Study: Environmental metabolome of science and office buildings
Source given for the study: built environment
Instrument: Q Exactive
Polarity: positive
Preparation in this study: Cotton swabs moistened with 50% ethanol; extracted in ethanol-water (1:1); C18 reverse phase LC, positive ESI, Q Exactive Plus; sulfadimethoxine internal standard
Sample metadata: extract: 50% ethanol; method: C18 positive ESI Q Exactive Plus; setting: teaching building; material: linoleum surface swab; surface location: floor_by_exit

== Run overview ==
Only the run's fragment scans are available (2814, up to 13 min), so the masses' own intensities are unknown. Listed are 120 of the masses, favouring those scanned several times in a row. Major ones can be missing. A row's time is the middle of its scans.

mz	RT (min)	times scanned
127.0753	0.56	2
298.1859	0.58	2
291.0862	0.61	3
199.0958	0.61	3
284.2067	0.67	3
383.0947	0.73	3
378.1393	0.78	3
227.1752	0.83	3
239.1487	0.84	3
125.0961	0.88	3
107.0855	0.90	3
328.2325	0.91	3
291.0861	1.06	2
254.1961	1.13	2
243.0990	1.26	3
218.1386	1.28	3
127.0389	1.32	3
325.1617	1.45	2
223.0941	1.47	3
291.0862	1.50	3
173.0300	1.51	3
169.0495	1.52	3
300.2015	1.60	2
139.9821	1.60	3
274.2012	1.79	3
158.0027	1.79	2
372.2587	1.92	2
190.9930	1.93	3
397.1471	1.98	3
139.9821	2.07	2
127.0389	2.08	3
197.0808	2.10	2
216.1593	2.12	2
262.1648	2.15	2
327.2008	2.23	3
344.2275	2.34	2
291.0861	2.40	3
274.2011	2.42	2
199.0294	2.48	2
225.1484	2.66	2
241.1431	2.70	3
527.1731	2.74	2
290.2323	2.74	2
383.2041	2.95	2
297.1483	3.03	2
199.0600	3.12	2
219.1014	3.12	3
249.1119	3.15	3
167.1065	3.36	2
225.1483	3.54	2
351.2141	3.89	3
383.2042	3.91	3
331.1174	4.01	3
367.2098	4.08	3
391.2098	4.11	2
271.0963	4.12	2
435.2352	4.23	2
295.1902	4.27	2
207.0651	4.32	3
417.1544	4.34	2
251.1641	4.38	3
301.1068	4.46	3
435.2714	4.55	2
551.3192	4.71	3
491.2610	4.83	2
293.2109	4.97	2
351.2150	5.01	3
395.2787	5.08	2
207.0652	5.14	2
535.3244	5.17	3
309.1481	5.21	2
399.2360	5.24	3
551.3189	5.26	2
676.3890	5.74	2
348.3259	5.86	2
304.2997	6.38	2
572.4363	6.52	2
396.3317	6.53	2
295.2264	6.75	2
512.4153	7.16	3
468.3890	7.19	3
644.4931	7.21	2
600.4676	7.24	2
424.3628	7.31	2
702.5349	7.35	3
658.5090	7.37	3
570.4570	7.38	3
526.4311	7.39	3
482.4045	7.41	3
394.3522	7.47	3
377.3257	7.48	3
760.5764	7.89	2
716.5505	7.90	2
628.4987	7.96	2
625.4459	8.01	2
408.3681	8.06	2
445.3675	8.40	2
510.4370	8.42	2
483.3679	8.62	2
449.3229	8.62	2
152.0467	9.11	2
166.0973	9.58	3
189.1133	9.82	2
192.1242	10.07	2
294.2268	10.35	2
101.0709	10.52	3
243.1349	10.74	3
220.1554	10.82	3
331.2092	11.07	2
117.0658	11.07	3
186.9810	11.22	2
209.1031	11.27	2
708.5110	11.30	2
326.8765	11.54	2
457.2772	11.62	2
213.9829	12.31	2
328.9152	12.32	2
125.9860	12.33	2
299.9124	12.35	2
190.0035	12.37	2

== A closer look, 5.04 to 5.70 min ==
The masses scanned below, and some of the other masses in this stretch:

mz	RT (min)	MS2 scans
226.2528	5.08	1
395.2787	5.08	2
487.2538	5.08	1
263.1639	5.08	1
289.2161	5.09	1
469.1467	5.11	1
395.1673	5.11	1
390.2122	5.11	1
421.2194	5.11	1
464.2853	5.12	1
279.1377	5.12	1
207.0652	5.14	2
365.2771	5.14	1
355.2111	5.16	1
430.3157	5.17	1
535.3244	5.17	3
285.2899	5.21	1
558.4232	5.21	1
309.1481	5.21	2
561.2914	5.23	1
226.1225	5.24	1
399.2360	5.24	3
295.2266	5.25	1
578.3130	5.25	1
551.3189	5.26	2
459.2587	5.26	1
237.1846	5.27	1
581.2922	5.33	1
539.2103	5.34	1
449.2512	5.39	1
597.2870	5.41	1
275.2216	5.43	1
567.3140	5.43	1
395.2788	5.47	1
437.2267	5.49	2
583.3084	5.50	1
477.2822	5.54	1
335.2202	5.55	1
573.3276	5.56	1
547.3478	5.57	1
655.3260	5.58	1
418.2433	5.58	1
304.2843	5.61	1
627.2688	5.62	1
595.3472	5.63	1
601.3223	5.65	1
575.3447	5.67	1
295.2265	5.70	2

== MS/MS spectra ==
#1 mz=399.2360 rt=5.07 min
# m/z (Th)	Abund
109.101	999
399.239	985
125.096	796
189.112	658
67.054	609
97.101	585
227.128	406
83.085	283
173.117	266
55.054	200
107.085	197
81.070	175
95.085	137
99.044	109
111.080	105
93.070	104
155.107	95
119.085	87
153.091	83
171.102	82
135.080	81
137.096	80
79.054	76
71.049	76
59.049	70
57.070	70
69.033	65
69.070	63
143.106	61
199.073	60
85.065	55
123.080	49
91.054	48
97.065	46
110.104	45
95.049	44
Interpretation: Fragments: 227.128 C12H19O4+, 189.112 C9H17O4+, 125.096 C8H13O+, 109.101 C8H13+, 97.101 C7H13+, 67.054 C5H7+. Ion C21H35O7+, likely [M+H]+ of C21H34O7; structure open.

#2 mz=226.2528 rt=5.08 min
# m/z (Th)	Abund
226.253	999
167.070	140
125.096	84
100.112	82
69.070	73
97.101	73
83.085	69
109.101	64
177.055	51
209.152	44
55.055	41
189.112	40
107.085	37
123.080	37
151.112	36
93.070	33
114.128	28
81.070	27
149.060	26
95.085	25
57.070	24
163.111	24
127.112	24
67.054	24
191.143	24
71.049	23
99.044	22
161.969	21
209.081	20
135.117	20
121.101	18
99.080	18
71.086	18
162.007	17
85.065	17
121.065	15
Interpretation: Composition C15H32N+; not identified further. This scan alone may not settle the call.

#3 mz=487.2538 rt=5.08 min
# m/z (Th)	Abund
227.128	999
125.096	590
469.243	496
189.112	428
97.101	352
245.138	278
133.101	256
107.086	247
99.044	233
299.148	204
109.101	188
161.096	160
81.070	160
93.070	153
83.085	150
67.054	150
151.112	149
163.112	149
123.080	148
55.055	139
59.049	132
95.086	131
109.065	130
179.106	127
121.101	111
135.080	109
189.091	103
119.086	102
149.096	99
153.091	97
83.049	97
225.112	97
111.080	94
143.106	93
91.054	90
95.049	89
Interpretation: Assigned ions: 469.243 C24H37O9+, 245.138 C12H21O5+, 227.128 C12H19O4+, 189.112 C9H17O4+, 125.096 C8H13O+, 97.101 C7H13+. Tentative composition C24H39O10+.

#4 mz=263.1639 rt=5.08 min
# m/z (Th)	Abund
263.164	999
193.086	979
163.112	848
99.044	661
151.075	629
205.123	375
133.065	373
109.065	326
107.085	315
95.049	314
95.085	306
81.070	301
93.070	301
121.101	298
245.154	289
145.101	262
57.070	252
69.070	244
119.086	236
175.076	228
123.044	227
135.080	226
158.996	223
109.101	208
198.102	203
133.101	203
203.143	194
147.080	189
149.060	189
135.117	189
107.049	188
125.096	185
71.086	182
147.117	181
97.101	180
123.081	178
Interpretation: Assigned ions: 193.086 C11H13O3+, 163.112 C11H15O+. Ion C16H23O3+, likely [M+H]+ of C16H22O3; structure open.

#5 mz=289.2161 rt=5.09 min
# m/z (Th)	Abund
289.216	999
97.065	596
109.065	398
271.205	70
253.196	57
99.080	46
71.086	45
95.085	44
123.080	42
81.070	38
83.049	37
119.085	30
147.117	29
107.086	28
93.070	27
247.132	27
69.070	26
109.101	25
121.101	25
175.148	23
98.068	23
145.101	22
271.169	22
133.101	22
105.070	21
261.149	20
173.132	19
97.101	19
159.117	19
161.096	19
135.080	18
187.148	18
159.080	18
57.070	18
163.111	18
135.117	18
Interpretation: Tentative: Testosterone (C19H28O2, [M+H]+), CC12CCC(=O)C=C1CCC1C2CCC2(C)C(O)CCC12, or a close isomer. Compound class: Steroids and steroid derivatives.

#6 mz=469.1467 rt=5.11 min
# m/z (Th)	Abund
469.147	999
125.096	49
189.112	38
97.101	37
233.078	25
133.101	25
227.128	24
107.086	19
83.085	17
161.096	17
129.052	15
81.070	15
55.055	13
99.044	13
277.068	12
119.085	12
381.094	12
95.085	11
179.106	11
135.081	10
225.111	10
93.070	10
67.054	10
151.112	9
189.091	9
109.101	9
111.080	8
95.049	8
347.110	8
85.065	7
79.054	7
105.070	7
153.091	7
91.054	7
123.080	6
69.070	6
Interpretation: Peaks explained: 189.112 C9H17O4+, 125.096 C8H13O+. Ion C23H26NaO9+, likely [M+Na]+ of C23H26O9; structure open.

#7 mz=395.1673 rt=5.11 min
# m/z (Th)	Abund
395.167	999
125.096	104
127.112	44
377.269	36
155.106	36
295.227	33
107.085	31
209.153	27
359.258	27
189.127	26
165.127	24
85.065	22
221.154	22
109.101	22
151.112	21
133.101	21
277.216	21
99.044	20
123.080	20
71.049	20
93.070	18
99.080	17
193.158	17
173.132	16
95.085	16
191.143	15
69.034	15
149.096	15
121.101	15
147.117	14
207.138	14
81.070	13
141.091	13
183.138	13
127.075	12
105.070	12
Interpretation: Ion C18H28NaO8+, likely [M+Na]+ of C18H28O8; structure open. This ion alone may not settle the call.

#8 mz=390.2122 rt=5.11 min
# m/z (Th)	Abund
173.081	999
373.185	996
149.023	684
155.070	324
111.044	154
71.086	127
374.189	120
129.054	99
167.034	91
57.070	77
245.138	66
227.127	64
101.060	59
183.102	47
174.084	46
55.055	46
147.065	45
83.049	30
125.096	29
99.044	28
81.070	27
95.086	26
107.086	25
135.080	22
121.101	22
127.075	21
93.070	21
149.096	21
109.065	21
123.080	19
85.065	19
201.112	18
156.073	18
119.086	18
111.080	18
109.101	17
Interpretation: Comes out with scan 7, and the two masses fit one molecule, C18H28O8, as [M+Na]+ there and [M+NH4]+ here. So this ion is probably C18H32NO8+.

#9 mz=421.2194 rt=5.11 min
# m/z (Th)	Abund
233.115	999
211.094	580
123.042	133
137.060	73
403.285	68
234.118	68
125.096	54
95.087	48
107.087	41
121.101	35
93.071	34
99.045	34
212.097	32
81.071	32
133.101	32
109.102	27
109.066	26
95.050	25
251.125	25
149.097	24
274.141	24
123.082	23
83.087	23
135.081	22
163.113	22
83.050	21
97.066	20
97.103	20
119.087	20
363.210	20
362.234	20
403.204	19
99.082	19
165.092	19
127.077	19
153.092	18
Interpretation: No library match. Formula candidates: C21H34NaO7+, score 0.25. Fragments with one fitting formula: 125.096 C8H13O+.

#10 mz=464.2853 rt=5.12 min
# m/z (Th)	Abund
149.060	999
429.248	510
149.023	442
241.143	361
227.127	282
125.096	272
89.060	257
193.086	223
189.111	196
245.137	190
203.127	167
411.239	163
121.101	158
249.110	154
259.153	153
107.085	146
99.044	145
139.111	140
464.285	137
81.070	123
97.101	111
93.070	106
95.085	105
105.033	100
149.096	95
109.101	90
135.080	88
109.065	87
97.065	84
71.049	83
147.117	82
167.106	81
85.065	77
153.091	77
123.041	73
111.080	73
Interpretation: Assigned product ions: 429.248 C22H37O8+, 149.060 C9H9O2+, 149.023 C8H5O3+. Tentative composition C22H42NO9+.

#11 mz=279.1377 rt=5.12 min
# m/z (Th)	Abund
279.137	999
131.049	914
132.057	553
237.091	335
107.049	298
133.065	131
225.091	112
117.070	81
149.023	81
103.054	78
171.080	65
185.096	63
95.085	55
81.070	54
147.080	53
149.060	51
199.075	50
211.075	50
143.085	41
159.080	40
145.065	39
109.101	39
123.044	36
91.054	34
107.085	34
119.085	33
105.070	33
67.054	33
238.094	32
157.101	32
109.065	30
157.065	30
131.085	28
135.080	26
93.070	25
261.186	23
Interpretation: Peaks explained: 237.091 C16H13O2+, 225.091 C15H13O2+, 133.065 C9H9O+, 131.049 C9H7O+, 117.070 C9H9+, 107.049 C7H7O+. Tentative composition C19H19O2+.

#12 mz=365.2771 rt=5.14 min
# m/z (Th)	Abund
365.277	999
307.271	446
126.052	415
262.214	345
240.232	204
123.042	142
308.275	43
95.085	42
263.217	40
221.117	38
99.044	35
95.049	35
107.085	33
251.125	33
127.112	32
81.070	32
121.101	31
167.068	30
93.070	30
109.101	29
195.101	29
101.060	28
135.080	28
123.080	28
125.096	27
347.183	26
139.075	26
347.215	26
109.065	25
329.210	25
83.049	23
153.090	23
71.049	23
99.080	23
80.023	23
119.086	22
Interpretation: Fragment formulas: 307.271 C17H36N2NaO+, 262.214 C15H29NNaO+, 240.232 C15H30NO+, 126.052 C4H9NNaO2+, 123.042 C5H8NaO2+, 95.085 C7H11+. Likely Lauramidopropyl betaine, CCCCCCCCCCCC(=O)NCCC[N+](C)(C)CC(=O)[O-] or a close isomer (C19H38N2O3, [M+Na]+).

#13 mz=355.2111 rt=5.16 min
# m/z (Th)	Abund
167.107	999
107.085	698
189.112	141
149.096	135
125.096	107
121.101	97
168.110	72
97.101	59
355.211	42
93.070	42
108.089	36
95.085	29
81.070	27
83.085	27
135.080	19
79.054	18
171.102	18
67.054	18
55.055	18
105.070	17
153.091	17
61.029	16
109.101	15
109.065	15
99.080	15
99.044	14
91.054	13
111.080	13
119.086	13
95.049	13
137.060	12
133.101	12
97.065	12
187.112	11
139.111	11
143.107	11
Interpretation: Assigned product ions: 189.112 C9H17O4+, 167.107 C10H15O2+, 149.096 C10H13O+, 107.085 C8H11+. Ion C19H31O6+, likely [M+H]+ of C19H30O6; structure open.

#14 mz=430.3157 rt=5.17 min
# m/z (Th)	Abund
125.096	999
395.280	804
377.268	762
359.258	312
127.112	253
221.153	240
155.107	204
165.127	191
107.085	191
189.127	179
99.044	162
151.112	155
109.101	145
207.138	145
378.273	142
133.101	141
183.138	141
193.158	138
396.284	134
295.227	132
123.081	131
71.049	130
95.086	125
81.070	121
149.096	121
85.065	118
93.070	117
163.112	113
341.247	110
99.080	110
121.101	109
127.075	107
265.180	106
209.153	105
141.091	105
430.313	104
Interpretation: Fragment formulas: 395.280 C23H39O5+, 125.096 C8H13O+. Ion C23H44NO6+, likely [M+NH4]+ of C23H40O6; structure open.

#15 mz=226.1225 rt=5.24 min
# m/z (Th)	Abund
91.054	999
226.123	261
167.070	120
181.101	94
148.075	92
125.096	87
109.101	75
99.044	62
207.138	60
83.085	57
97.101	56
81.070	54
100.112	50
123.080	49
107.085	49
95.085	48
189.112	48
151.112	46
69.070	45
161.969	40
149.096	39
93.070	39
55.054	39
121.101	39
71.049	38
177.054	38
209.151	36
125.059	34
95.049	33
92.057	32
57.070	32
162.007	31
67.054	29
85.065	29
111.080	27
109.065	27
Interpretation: Assigned product ions: 181.101 C14H13+, 148.075 C9H10NO+, 91.054 C7H7+. Composition C15H16NO+; not identified further.

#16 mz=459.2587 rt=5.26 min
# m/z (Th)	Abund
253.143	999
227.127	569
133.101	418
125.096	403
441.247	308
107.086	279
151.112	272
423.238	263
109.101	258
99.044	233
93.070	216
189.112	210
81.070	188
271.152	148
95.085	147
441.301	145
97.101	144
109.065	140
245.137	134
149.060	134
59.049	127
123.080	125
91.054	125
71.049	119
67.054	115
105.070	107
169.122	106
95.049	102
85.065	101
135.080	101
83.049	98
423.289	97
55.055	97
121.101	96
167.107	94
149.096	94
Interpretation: Peaks explained: 253.143 C14H21O4+, 227.127 C12H19O4+, 133.101 C10H13+, 125.096 C8H13O+. Composition C23H39O9+; not identified further.

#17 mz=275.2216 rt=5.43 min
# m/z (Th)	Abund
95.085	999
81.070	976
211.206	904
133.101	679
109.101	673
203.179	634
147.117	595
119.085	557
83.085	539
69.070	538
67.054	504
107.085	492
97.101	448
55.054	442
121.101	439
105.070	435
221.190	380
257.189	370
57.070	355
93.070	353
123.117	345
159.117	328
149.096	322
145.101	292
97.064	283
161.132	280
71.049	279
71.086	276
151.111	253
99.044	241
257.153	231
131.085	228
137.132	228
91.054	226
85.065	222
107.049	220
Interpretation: Assigned ions: 133.101 C10H13+, 109.101 C8H13+, 95.085 C7H11+, 81.070 C6H9+. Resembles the [M+H]+ spectrum of 5-[5-(acetyloxymethyl)-1,2,4a-trimethyl-7-oxo-3,4,8,8a-tetrahydro-2H-naphthalen-1-yl]-3-methylpentanoic acid (CC(=O)OCC1=CC(=O)CC2C1(C)CCC(C)C2(C)CCC(C)CC(=O)O, m/z 379.2479); the precursor differs by -C7H4O. That gives C15H30O4 ([M+H]+). The formula is firmer than the structure.

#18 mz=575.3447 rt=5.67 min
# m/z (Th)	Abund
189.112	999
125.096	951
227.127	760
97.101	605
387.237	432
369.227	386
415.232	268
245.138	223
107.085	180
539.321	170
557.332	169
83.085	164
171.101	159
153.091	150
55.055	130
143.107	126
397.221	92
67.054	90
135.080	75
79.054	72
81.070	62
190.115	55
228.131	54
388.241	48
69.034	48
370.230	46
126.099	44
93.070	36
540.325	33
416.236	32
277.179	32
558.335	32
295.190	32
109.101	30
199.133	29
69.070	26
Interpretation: Assigned product ions: 189.112 C9H17O4+, 125.096 C8H13O+. Tentative composition C29H51O11+.

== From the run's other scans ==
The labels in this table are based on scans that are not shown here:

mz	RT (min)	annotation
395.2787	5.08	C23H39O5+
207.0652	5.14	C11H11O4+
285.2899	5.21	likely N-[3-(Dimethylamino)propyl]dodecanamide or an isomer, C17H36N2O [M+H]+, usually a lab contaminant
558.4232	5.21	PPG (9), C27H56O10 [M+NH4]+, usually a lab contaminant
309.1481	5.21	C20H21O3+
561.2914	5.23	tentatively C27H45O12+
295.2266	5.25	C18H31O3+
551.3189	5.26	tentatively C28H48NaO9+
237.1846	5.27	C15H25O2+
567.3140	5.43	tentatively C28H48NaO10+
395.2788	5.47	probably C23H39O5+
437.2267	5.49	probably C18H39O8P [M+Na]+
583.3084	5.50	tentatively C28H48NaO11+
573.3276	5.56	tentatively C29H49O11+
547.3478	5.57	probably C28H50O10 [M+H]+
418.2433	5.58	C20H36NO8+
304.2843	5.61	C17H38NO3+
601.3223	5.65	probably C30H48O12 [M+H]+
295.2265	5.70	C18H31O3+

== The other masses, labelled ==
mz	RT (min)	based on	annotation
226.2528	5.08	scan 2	probably C15H32N+
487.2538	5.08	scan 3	tentatively C24H39O10+
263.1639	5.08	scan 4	probably C16H22O3 [M+H]+
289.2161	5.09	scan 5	tentatively Testosterone or an isomer, C19H28O2 [M+H]+
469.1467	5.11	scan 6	probably C23H26O9 [M+Na]+
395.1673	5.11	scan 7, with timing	probably [M+Na]+ of the molecule that gives 390.2122 (C18H28O8)
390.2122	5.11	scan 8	probably C18H28O8 [M+NH4]+
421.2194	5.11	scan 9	unknown
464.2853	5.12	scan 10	tentatively C22H42NO9+
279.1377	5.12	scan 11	tentatively C19H19O2+
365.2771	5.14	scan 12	likely Lauramidopropyl betaine or an isomer, C19H38N2O3 [M+Na]+, usually a lab contaminant
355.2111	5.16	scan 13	probably C19H30O6 [M+H]+
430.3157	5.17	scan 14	probably C23H40O6 [M+NH4]+
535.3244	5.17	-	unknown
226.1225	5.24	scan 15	C15H16NO+
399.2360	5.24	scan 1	probably C21H34O7 [M+H]+
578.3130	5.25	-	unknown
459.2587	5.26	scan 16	C23H39O9+
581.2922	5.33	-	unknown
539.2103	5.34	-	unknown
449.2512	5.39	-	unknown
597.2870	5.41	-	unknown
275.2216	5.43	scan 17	probably C15H30O4 [M+H]+
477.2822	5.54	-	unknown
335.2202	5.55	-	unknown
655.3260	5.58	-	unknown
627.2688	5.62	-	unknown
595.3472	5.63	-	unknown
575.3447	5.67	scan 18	tentatively C29H51O11+

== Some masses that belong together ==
- At 5.11 min, 2 masses probably come from one molecule, C18H28O8: 390.2122 [M+NH4]+ and 395.1673 [M+Na]+.